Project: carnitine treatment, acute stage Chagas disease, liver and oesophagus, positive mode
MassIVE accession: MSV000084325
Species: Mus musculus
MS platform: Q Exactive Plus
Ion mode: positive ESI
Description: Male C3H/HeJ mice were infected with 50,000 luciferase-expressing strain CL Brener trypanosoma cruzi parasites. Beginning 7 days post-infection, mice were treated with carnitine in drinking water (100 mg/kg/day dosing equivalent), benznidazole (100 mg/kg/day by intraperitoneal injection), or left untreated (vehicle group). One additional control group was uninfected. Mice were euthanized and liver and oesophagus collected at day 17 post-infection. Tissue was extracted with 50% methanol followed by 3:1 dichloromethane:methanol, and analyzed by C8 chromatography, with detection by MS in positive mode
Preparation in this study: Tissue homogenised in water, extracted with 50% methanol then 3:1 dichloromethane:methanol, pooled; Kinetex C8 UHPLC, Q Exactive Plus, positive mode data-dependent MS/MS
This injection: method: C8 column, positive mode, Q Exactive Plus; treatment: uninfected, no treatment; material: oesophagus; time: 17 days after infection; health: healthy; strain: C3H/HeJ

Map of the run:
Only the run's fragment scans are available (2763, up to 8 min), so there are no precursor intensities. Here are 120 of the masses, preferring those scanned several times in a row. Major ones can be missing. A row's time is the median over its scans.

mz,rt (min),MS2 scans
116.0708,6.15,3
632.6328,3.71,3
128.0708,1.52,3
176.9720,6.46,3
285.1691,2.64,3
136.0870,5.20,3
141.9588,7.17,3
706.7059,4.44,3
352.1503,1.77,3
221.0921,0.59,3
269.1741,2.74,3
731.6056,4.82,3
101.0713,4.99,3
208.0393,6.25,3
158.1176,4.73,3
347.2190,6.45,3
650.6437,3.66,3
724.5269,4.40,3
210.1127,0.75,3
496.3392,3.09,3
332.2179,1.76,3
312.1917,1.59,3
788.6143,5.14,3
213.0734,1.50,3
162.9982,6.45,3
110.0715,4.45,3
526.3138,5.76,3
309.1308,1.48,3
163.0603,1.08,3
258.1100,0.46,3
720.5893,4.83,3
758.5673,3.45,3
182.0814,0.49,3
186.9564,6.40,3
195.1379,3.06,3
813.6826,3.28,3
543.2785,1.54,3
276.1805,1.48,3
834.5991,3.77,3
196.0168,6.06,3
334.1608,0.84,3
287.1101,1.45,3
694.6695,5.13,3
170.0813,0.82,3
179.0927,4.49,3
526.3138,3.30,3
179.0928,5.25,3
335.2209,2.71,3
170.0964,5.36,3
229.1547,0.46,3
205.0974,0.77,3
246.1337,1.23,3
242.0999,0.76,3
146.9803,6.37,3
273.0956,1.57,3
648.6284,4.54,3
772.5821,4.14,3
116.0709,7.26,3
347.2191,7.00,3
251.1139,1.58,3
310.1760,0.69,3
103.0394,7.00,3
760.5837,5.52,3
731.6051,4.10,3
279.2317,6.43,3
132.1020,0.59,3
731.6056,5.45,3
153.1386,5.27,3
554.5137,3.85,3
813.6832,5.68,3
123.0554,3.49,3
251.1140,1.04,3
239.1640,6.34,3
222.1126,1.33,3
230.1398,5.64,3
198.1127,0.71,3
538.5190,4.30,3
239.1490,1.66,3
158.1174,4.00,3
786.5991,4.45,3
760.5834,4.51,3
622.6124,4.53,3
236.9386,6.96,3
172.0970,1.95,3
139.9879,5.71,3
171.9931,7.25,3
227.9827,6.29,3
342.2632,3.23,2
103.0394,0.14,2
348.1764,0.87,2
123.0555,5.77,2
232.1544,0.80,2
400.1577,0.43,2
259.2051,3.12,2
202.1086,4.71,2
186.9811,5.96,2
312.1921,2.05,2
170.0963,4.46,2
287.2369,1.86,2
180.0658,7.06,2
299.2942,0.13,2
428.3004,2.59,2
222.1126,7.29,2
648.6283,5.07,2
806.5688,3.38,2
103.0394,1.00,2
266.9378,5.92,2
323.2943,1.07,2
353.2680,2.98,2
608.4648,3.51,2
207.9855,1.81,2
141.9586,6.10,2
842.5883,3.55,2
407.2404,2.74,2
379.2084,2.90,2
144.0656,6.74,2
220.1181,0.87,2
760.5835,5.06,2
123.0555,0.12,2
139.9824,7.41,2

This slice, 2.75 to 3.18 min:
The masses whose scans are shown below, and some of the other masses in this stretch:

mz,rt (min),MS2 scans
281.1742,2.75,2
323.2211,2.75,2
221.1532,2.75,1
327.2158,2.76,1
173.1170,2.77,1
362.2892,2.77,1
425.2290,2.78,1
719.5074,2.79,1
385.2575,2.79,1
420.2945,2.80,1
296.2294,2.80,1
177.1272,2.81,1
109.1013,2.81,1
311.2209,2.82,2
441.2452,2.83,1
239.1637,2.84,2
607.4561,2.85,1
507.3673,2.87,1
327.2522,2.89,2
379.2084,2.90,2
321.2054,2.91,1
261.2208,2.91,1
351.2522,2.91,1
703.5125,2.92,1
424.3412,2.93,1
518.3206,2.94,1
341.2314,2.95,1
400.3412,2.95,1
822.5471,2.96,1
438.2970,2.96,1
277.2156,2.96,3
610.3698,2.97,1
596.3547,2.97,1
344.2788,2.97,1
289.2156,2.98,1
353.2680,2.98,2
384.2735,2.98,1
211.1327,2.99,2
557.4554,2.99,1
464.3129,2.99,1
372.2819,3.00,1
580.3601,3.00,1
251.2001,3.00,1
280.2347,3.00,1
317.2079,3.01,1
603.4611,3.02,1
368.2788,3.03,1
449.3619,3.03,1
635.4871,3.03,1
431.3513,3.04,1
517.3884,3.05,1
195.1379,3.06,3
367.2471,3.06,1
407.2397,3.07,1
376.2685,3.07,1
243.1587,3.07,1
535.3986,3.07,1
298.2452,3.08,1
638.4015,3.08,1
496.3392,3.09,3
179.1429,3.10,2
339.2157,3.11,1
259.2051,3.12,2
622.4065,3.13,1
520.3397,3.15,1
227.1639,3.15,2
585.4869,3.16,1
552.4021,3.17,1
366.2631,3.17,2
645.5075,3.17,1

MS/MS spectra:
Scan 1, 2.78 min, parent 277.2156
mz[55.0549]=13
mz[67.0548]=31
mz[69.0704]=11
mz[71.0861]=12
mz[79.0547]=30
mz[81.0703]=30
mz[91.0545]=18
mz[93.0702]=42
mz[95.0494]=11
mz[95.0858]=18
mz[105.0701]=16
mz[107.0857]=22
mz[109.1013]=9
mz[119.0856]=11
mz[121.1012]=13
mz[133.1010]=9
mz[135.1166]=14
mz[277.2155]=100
Ion formula C18H29O2+; adduct and structure open. Estimated probability 1.00.
Assigned peaks: 55.0549 C4H7+; 67.0548 C5H7+; 69.0704 C5H9+; 71.0861 C5H11+; 79.0547 C6H7+; 81.0703 C6H9+; 91.0545 C7H7+; 93.0702 C7H9+; 95.0494 C6H7O+; 95.0858 C7H11+; 105.0701 C8H9+; 107.0857 C8H11+; 109.1013 C8H13+; 119.0856 C9H11+; 133.1010 C10H13+; 135.1166 C10H15+; 277.2155 C18H29O2+ precursor

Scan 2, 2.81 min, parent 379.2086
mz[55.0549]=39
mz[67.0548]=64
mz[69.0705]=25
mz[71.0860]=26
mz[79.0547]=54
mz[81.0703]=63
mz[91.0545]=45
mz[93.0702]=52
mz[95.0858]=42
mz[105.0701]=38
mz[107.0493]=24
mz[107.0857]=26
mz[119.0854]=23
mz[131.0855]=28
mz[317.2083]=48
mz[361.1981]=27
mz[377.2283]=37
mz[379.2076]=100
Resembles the [M+Na]+ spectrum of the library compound (CC(=O)OC1C(O)C(C)(O)C(C=CC(=O)O)C2(C)CCCC(C)(C)C12, m/z 377.1935); the precursor differs by +H2. (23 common, 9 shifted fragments) Formula C19H32O6, [M+Na]+. The scaffold is a hypothesis.
Assigned peaks: 55.0549 C4H7+; 67.0548 C5H7+; 69.0705 C5H9+; 71.0860 C5H11+; 79.0547 C6H7+; 81.0703 C6H9+; 91.0545 C7H7+; 93.0702 C7H9+; 95.0858 C7H11+; 105.0701 C8H9+; 107.0493 C7H7O+; 107.0857 C8H11+; 119.0854 C9H11+; 131.0855 C10H11+; 379.2076 C19H32NaO6+ precursor

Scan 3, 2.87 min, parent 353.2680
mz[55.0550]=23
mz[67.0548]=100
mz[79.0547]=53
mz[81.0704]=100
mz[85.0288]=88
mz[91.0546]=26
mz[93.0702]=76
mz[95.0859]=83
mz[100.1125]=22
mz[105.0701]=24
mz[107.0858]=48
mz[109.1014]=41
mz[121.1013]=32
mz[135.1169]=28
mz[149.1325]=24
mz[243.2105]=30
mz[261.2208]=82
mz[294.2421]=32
[M+H]+ of MG 18:3, C21H36O4. Estimated probability 0.92.
Assigned peaks: 55.0550 C4H7+; 67.0548 C5H7+; 79.0547 C6H7+; 81.0704 C6H9+; 85.0288 C4H5O2+; 91.0546 C7H7+; 93.0702 C7H9+; 95.0859 C7H11+; 105.0701 C8H9+; 107.0858 C8H11+; 109.1014 C8H13+; 135.1169 C10H15+; 149.1325 C11H17+; 243.2105 C18H27+; 261.2208 C18H29O+

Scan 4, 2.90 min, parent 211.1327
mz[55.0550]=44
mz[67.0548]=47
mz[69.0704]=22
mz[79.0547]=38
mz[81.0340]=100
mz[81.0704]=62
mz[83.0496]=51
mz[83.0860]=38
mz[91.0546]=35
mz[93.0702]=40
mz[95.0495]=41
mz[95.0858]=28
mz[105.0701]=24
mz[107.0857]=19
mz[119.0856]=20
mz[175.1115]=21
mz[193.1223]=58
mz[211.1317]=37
Ion formula C12H19O3+; adduct and structure open. Estimated probability 1.00.
Assigned peaks: 55.0550 C4H7+; 67.0548 C5H7+; 69.0704 C5H9+; 79.0547 C6H7+; 81.0340 C5H5O+; 81.0704 C6H9+; 83.0496 C5H7O+; 83.0860 C6H11+; 91.0546 C7H7+; 93.0702 C7H9+; 95.0495 C6H7O+; 95.0858 C7H11+; 105.0701 C8H9+; 107.0857 C8H11+; 119.0856 C9H11+; 175.1115 C12H15O+; 193.1223 C12H17O2+; 211.1317 C12H19O3+ precursor
Possible structures for C12H18O3 [M+H]+ (probability): 2-furan-octanoic acid, O=C(O)CCCCCCCc1ccco1 (47%); other (53%)

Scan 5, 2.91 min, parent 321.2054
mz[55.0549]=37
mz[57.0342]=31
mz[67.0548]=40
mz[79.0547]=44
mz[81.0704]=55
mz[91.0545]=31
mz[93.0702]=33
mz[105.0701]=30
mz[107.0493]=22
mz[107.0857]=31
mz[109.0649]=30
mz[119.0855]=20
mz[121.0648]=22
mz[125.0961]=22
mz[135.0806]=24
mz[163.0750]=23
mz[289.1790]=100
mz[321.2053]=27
Ion formula C19H29O4+; adduct and structure open. Estimated probability 1.00.
Assigned peaks: 55.0549 C4H7+; 57.0342 C3H5O+; 67.0548 C5H7+; 79.0547 C6H7+; 81.0704 C6H9+; 91.0545 C7H7+; 93.0702 C7H9+; 105.0701 C8H9+; 107.0493 C7H7O+; 107.0857 C8H11+; 109.0649 C7H9O+; 119.0855 C9H11+; 121.0648 C8H9O+; 125.0961 C8H13O+; 135.0806 C9H11O+; 163.0750 C10H11O2+; 321.2053 C19H29O4+ precursor

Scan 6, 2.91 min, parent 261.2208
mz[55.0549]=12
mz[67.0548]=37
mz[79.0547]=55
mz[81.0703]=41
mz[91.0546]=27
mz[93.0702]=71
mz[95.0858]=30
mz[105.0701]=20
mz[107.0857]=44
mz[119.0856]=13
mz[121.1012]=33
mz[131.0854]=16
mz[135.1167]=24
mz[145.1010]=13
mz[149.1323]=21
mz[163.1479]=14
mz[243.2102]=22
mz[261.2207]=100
Ion formula C18H29O+; adduct and structure open. Estimated probability 1.00.
Assigned peaks: 55.0549 C4H7+; 67.0548 C5H7+; 79.0547 C6H7+; 81.0703 C6H9+; 91.0546 C7H7+; 93.0702 C7H9+; 95.0858 C7H11+; 105.0701 C8H9+; 107.0857 C8H11+; 119.0856 C9H11+; 131.0854 C10H11+; 135.1167 C10H15+; 145.1010 C11H13+; 149.1323 C11H17+; 163.1479 C12H19+; 243.2102 C18H27+; 261.2207 C18H29O+ precursor

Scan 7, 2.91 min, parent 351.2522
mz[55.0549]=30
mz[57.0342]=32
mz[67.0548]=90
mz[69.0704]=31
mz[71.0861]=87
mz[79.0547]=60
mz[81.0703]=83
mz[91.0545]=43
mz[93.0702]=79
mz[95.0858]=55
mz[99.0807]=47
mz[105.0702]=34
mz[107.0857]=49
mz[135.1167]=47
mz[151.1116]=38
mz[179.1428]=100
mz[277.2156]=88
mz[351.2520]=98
Ion formula C21H35O4+; adduct and structure open. Estimated probability 1.00.
Assigned peaks: 55.0549 C4H7+; 57.0342 C3H5O+; 67.0548 C5H7+; 69.0704 C5H9+; 71.0861 C5H11+; 79.0547 C6H7+; 81.0703 C6H9+; 91.0545 C7H7+; 93.0702 C7H9+; 95.0858 C7H11+; 99.0807 C6H11O+; 105.0702 C8H9+; 107.0857 C8H11+; 135.1167 C10H15+; 151.1116 C10H15O+; 179.1428 C12H19O+; 277.2156 C18H29O2+; 351.2520 C21H35O4+ precursor

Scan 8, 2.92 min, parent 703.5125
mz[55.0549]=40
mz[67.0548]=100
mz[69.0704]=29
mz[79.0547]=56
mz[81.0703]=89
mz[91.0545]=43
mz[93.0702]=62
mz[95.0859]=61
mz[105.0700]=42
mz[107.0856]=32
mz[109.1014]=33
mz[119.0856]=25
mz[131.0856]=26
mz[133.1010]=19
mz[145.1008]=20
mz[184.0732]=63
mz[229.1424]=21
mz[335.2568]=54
By mass alone: 145.1008 C11H13+, 133.1010 C10H13+, 131.0856 C10H11+, 119.0856 C9H11+, 109.1014 C8H13+, 107.0856 C8H11+, 105.0700 C8H9+, 95.0859 C7H11+, 93.0702 C7H9+, 91.0545 C7H7+, 81.0703 C6H9+, 79.0547 C6H7+, 69.0704 C5H9+, 67.0548 C5H7+, 55.0549 C4H7+. Often a marker: 91.0545 (benzyl or tropylium); isomers are possible.

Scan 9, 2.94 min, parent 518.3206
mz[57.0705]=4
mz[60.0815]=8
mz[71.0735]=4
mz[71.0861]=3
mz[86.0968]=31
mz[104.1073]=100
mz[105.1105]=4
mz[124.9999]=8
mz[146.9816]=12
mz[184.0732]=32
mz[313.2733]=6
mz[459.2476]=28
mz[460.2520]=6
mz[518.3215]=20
LPC 16:0, C24H50NO7P, [M+Na]+ (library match).
Assigned peaks: 57.0705 C4H9+; 60.0815 C3H10N+; 71.0861 C5H11+; 86.0968 C5H12N+; 104.1073 C5H14NO+; 146.9816 C2H5NaO4P+; 313.2733 C19H37O3+; 459.2476 C21H41NaO7P+; 518.3215 C24H50NNaO7P+ precursor

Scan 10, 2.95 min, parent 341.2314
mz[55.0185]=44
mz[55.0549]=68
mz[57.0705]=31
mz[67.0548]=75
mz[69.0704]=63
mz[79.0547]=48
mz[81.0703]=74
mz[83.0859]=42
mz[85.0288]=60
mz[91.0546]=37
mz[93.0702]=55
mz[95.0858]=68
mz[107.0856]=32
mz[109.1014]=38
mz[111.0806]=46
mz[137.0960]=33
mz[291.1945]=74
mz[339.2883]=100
Ion C19H33O5+, likely [M+H]+ of C19H32O5; structure open. Estimated probability 0.79.
Assigned peaks: 55.0185 C3H3O+; 55.0549 C4H7+; 57.0705 C4H9+; 67.0548 C5H7+; 69.0704 C5H9+; 79.0547 C6H7+; 81.0703 C6H9+; 83.0859 C6H11+; 85.0288 C4H5O2+; 91.0546 C7H7+; 93.0702 C7H9+; 95.0858 C7H11+; 107.0856 C8H11+; 109.1014 C8H13+; 111.0806 C7H11O+; 137.0960 C9H13O+

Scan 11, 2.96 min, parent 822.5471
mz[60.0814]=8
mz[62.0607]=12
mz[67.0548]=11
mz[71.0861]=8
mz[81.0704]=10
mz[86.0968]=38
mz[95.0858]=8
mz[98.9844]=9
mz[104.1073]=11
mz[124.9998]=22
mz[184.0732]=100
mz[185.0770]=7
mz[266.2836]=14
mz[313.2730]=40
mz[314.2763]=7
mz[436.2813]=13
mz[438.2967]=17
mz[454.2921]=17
By mass alone: 104.1073 C5H14NO+, 95.0858 C7H11+, 86.0968 C5H12N+, 81.0704 C6H9+, 71.0861 C5H11+, 67.0548 C5H7+, 62.0607 C2H8NO+, 60.0814 C3H10N+.

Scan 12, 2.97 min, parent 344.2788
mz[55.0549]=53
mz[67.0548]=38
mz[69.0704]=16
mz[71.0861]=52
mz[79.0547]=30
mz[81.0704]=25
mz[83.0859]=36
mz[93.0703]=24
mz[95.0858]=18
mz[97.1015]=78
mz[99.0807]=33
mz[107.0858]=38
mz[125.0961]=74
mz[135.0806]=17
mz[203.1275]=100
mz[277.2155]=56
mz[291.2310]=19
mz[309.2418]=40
Ion C19H38NO4+, likely [M+NH4]+ of C19H34O4; structure open. Estimated probability 0.89.
Assigned peaks: 55.0549 C4H7+; 67.0548 C5H7+; 69.0704 C5H9+; 71.0861 C5H11+; 79.0547 C6H7+; 81.0704 C6H9+; 83.0859 C6H11+; 93.0703 C7H9+; 95.0858 C7H11+; 97.1015 C7H13+; 99.0807 C6H11O+; 107.0858 C8H11+; 125.0961 C8H13O+; 135.0806 C9H11O+; 203.1275 C10H19O4+; 309.2418 C19H33O3+

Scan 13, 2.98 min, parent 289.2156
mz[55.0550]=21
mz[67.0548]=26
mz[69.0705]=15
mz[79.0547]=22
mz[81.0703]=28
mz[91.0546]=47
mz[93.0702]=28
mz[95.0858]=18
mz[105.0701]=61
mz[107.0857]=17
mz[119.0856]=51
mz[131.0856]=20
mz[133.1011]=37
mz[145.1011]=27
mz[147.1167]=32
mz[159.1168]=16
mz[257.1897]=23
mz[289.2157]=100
Ion formula C19H29O2+; adduct and structure open. Estimated probability 1.00.
Assigned peaks: 55.0550 C4H7+; 67.0548 C5H7+; 69.0705 C5H9+; 79.0547 C6H7+; 81.0703 C6H9+; 91.0546 C7H7+; 93.0702 C7H9+; 95.0858 C7H11+; 105.0701 C8H9+; 107.0857 C8H11+; 119.0856 C9H11+; 131.0856 C10H11+; 133.1011 C10H13+; 145.1011 C11H13+; 147.1167 C11H15+; 159.1168 C12H15+; 257.1897 C18H25O+; 289.2157 C19H29O2+ precursor

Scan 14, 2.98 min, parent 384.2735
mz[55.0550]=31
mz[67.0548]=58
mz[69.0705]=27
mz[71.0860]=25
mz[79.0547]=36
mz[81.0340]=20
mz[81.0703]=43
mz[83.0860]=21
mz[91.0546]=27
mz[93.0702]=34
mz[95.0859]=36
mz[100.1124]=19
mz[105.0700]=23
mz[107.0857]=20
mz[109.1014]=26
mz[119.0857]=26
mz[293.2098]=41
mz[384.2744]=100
Ion formula C21H38NO5+; adduct and structure open. Estimated probability 1.00.
Assigned peaks: 55.0550 C4H7+; 67.0548 C5H7+; 69.0705 C5H9+; 71.0860 C5H11+; 79.0547 C6H7+; 81.0340 C5H5O+; 81.0703 C6H9+; 83.0860 C6H11+; 91.0546 C7H7+; 93.0702 C7H9+; 95.0859 C7H11+; 105.0700 C8H9+; 107.0857 C8H11+; 109.1014 C8H13+; 119.0857 C9H11+; 384.2744 C21H38NO5+ precursor

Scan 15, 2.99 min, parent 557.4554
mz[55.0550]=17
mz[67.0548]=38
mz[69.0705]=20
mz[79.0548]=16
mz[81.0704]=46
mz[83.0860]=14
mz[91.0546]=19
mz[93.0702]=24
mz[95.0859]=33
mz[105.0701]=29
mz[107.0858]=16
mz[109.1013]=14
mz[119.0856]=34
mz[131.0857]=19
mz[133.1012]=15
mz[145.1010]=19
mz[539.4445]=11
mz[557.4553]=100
Precursor ion composition C36H61O4+; no structure assigned.
Assigned peaks: 55.0550 C4H7+; 67.0548 C5H7+; 69.0705 C5H9+; 79.0548 C6H7+; 81.0704 C6H9+; 83.0860 C6H11+; 91.0546 C7H7+; 93.0702 C7H9+; 95.0859 C7H11+; 105.0701 C8H9+; 107.0858 C8H11+; 109.1013 C8H13+; 119.0856 C9H11+; 131.0857 C10H11+; 133.1012 C10H13+; 145.1010 C11H13+; 557.4553 C36H61O4+ precursor

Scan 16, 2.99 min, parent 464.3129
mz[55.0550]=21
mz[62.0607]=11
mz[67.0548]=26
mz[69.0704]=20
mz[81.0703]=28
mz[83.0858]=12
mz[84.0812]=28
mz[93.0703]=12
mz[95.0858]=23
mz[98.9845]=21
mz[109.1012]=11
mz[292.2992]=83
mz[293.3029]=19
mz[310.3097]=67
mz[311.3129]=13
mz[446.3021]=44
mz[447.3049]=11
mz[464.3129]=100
Ion C23H47NO6P+, likely [M+H]+ of C23H46NO6P; structure open. Estimated probability 0.95. Class: Glycerophospholipids.
Assigned peaks: 55.0550 C4H7+; 62.0607 C2H8NO+; 67.0548 C5H7+; 69.0704 C5H9+; 81.0703 C6H9+; 83.0858 C6H11+; 84.0812 C5H10N+; 93.0703 C7H9+; 95.0858 C7H11+; 98.9845 H4O4P+; 109.1012 C8H13+; 310.3097 C20H40NO+; 446.3021 C23H45NO5P+; 464.3129 C23H47NO6P+ precursor
Possible structures for C23H46NO6P [M+H]+ (probability): CCCCCC=CCC=CCCCCCCCCNCCOP(=O)(O)OCC(O)CO (in silico) (13%); other (87%)

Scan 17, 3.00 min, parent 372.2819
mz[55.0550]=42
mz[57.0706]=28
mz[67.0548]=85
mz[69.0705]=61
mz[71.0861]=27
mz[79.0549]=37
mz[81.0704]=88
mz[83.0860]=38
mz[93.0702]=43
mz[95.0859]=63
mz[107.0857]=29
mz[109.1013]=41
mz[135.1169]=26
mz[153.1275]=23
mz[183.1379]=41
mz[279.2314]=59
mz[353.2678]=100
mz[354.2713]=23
By mass alone: 135.1169 C10H15+, 109.1013 C8H13+, 107.0857 C8H11+, 95.0859 C7H11+, 93.0702 C7H9+, 83.0860 C6H11+, 81.0704 C6H9+, 79.0549 C6H7+, 71.0861 C5H11+, 69.0705 C5H9+, 67.0548 C5H7+, 57.0706 C4H9+, 55.0550 C4H7+.

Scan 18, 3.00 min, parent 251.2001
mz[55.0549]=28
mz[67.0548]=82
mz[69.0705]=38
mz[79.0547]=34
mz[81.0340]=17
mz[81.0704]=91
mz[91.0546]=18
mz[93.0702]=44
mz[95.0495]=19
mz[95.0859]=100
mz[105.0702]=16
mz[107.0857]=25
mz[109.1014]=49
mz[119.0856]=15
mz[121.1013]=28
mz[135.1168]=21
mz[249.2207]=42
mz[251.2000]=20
Ion formula C16H27O2+; adduct and structure open. Estimated probability 1.00. Class: Fatty Acyls.
Assigned peaks: 55.0549 C4H7+; 67.0548 C5H7+; 69.0705 C5H9+; 79.0547 C6H7+; 81.0340 C5H5O+; 81.0704 C6H9+; 91.0546 C7H7+; 93.0702 C7H9+; 95.0495 C6H7O+; 95.0859 C7H11+; 105.0702 C8H9+; 107.0857 C8H11+; 109.1014 C8H13+; 119.0856 C9H11+; 135.1168 C10H15+; 251.2000 C16H27O2+ precursor

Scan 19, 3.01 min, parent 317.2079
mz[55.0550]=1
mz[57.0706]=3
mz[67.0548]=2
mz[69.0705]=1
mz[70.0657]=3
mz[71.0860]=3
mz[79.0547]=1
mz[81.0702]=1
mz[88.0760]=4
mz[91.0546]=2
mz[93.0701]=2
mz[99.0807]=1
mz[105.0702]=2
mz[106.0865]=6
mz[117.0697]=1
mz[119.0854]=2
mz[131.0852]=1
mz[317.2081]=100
By mass alone: 119.0854 C9H11+, 117.0697 C9H9+, 106.0865 C4H12NO2+, 105.0702 C8H9+, 99.0807 C6H11O+, 93.0701 C7H9+, 91.0546 C7H7+, 88.0760 C4H10NO+, 81.0702 C6H9+, 79.0547 C6H7+, 71.0860 C5H11+, 70.0657 C4H8N+, 69.0705 C5H9+, 67.0548 C5H7+, 57.0706 C4H9+, 55.0550 C4H7+. Often a marker: 91.0546 (benzyl or tropylium), 70.0657 (proline immonium); isomers are possible. Candidate ion formulas, none certain: C15H29N2O5+ 0.12. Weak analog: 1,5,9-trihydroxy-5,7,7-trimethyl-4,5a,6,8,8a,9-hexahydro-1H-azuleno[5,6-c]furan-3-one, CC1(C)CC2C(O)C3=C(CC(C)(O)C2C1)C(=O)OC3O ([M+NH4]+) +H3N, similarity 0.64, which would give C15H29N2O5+.

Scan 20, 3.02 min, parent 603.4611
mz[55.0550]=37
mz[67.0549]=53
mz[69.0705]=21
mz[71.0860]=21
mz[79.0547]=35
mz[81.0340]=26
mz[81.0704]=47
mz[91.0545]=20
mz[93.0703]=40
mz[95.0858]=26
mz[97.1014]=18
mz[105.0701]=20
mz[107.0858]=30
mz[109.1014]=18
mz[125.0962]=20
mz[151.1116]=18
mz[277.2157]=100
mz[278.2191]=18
Tentative composition C37H63O6+. Estimated probability 0.74.
Assigned peaks: 55.0550 C4H7+; 67.0549 C5H7+; 69.0705 C5H9+; 71.0860 C5H11+; 79.0547 C6H7+; 81.0340 C5H5O+; 81.0704 C6H9+; 91.0545 C7H7+; 93.0703 C7H9+; 95.0858 C7H11+; 97.1014 C7H13+; 105.0701 C8H9+; 107.0858 C8H11+; 109.1014 C8H13+; 125.0962 C8H13O+; 151.1116 C10H15O+; 277.2157 C18H29O2+

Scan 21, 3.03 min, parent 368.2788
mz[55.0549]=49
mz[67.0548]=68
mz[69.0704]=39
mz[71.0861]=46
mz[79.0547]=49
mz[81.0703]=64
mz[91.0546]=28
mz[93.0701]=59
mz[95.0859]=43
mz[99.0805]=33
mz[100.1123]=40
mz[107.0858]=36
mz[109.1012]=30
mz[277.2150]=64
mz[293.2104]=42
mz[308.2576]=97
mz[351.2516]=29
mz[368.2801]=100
Ion formula C21H38NO4+; adduct and structure open. Estimated probability 0.98.
Assigned peaks: 55.0549 C4H7+; 67.0548 C5H7+; 69.0704 C5H9+; 71.0861 C5H11+; 79.0547 C6H7+; 81.0703 C6H9+; 91.0546 C7H7+; 93.0701 C7H9+; 95.0859 C7H11+; 99.0805 C6H11O+; 100.1123 C6H14N+; 107.0858 C8H11+; 109.1012 C8H13+; 368.2801 C21H38NO4+ precursor

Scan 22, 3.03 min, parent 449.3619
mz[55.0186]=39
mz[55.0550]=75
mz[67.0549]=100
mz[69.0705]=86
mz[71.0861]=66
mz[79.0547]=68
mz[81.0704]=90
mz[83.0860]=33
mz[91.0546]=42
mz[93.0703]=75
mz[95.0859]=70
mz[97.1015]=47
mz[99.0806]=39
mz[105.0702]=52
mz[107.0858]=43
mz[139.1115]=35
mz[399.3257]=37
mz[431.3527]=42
Tentative composition C28H49O4+. Estimated probability 0.82.
Assigned peaks: 55.0186 C3H3O+; 55.0550 C4H7+; 67.0549 C5H7+; 69.0705 C5H9+; 71.0861 C5H11+; 79.0547 C6H7+; 81.0704 C6H9+; 83.0860 C6H11+; 91.0546 C7H7+; 93.0703 C7H9+; 95.0859 C7H11+; 97.1015 C7H13+; 99.0806 C6H11O+; 105.0702 C8H9+; 107.0858 C8H11+; 139.1115 C9H15O+; 399.3257 C27H43O2+; 431.3527 C28H47O3+

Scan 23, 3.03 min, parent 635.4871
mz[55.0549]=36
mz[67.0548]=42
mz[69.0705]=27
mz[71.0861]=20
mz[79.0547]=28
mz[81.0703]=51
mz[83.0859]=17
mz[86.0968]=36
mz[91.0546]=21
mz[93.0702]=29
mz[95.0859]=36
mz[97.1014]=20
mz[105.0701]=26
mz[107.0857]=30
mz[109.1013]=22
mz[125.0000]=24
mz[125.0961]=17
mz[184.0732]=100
By mass alone: 109.1013 C8H13+, 107.0857 C8H11+, 105.0701 C8H9+, 97.1014 C7H13+, 95.0859 C7H11+, 93.0702 C7H9+, 91.0546 C7H7+, 86.0968 C5H12N+, 83.0859 C6H11+, 81.0703 C6H9+, 79.0547 C6H7+, 71.0861 C5H11+, 69.0705 C5H9+, 67.0548 C5H7+, 55.0549 C4H7+. Often a marker: 91.0546 (benzyl or tropylium); isomers are possible.

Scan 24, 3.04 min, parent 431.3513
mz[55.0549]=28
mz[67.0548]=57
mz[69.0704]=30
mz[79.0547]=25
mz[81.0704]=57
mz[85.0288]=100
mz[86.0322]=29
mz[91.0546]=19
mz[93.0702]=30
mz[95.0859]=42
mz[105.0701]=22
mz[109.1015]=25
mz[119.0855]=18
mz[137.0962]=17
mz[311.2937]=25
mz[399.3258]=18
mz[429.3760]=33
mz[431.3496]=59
Precursor loses CH4O to 399.3258. Candidate ion formulas, none certain: C28H47O3+ 0.79. If C28H47O3+: assigned ions: 399.3258 C27H43O2+, 137.0962 C9H13O+, 119.0855 C9H11+, 109.1015 C8H13+, 105.0701 C8H9+, 95.0859 C7H11+, 93.0702 C7H9+, 91.0546 C7H7+, 85.0288 C4H5O2+, 81.0704 C6H9+, 79.0547 C6H7+, 69.0704 C5H9+, 67.0548 C5H7+, 55.0549 C4H7+.

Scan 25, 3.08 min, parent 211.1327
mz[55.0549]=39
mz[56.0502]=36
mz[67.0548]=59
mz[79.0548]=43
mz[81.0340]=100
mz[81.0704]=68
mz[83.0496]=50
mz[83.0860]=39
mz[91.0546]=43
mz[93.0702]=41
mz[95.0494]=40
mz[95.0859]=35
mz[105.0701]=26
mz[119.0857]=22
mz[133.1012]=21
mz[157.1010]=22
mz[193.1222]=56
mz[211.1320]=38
Ion formula C12H19O3+; adduct and structure open. Estimated probability 1.00.
Assigned peaks: 55.0549 C4H7+; 67.0548 C5H7+; 79.0548 C6H7+; 81.0340 C5H5O+; 81.0704 C6H9+; 83.0496 C5H7O+; 83.0860 C6H11+; 91.0546 C7H7+; 93.0702 C7H9+; 95.0494 C6H7O+; 95.0859 C7H11+; 105.0701 C8H9+; 119.0857 C9H11+; 133.1012 C10H13+; 157.1010 C12H13+; 193.1222 C12H17O2+; 211.1320 C12H19O3+ precursor

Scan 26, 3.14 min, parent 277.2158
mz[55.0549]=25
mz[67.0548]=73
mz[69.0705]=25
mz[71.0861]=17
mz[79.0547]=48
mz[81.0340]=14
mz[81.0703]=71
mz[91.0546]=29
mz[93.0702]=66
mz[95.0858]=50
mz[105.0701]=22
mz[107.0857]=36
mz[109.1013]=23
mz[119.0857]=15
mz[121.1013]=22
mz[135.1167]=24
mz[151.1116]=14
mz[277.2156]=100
Ion formula C18H29O2+; adduct and structure open. Estimated probability 1.00.
Assigned peaks: 55.0549 C4H7+; 67.0548 C5H7+; 69.0705 C5H9+; 71.0861 C5H11+; 79.0547 C6H7+; 81.0340 C5H5O+; 81.0703 C6H9+; 91.0546 C7H7+; 93.0702 C7H9+; 95.0858 C7H11+; 105.0701 C8H9+; 107.0857 C8H11+; 109.1013 C8H13+; 119.0857 C9H11+; 135.1167 C10H15+; 151.1116 C10H15O+; 277.2156 C18H29O2+ precursor

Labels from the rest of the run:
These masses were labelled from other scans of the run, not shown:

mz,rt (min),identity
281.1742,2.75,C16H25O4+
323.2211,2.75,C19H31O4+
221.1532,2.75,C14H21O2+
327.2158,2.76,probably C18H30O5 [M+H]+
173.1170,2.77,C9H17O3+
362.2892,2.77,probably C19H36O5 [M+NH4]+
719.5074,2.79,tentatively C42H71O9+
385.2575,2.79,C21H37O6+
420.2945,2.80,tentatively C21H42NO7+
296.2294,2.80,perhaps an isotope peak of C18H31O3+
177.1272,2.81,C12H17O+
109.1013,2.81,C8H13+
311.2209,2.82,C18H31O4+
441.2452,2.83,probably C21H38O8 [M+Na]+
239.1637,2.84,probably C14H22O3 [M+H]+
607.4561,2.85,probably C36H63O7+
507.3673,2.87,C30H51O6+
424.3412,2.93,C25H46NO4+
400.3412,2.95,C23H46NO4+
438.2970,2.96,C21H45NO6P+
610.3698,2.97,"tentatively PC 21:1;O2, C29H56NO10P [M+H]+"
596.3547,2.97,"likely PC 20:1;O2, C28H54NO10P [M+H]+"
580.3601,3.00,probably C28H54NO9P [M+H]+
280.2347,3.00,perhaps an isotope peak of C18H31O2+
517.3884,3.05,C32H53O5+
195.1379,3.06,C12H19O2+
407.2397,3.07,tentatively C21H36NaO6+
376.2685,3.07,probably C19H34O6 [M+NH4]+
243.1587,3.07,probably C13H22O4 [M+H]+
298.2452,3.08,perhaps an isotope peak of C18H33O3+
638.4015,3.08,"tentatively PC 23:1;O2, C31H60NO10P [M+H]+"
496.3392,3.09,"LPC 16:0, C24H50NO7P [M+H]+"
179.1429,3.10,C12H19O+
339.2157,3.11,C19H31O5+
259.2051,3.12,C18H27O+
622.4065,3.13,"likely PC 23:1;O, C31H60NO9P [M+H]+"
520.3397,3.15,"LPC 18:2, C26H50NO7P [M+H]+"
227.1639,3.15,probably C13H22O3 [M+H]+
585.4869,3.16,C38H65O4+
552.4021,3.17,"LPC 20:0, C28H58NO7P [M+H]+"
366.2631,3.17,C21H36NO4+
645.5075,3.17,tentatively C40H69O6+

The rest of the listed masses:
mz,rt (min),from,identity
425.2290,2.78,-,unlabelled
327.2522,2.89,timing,probably [M+H]+ of the molecule that gives 344.2788 (C19H34O4)
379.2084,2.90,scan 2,probably C19H32O6 [M+Na]+
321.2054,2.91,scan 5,C19H29O4+
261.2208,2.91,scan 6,C18H29O+
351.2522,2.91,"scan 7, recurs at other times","C21H35O4+ (perhaps background, or a peak's tail)"
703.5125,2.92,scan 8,unlabelled
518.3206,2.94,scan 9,"putatively LPC 16:0, C24H50NO7P [M+Na]+"
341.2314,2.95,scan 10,probably C19H32O5 [M+H]+
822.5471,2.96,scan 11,unlabelled
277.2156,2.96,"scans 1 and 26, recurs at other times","C18H29O2+ (perhaps background, or a peak's tail)"
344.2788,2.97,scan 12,probably C19H34O4 [M+NH4]+
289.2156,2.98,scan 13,C19H29O2+
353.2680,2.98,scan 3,"MG 18:3, C21H36O4 [M+H]+"
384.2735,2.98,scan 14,C21H38NO5+
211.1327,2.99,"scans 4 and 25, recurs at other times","C12H19O3+ (perhaps background, or a peak's tail)"
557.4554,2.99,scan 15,C36H61O4+
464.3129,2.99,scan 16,probably C23H46NO6P [M+H]+
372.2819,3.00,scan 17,unlabelled
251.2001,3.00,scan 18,C16H27O2+
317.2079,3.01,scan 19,unlabelled
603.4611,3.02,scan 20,tentatively C37H63O6+
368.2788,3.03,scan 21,C21H38NO4+
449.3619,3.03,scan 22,tentatively C28H49O4+
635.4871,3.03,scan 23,unlabelled
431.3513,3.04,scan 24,unlabelled
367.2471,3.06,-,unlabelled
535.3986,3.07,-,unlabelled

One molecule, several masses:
- At 2.97 min, 2 masses probably come from one molecule, C19H34O4: 344.2788 [M+NH4]+ and 327.2522 [M+H]+.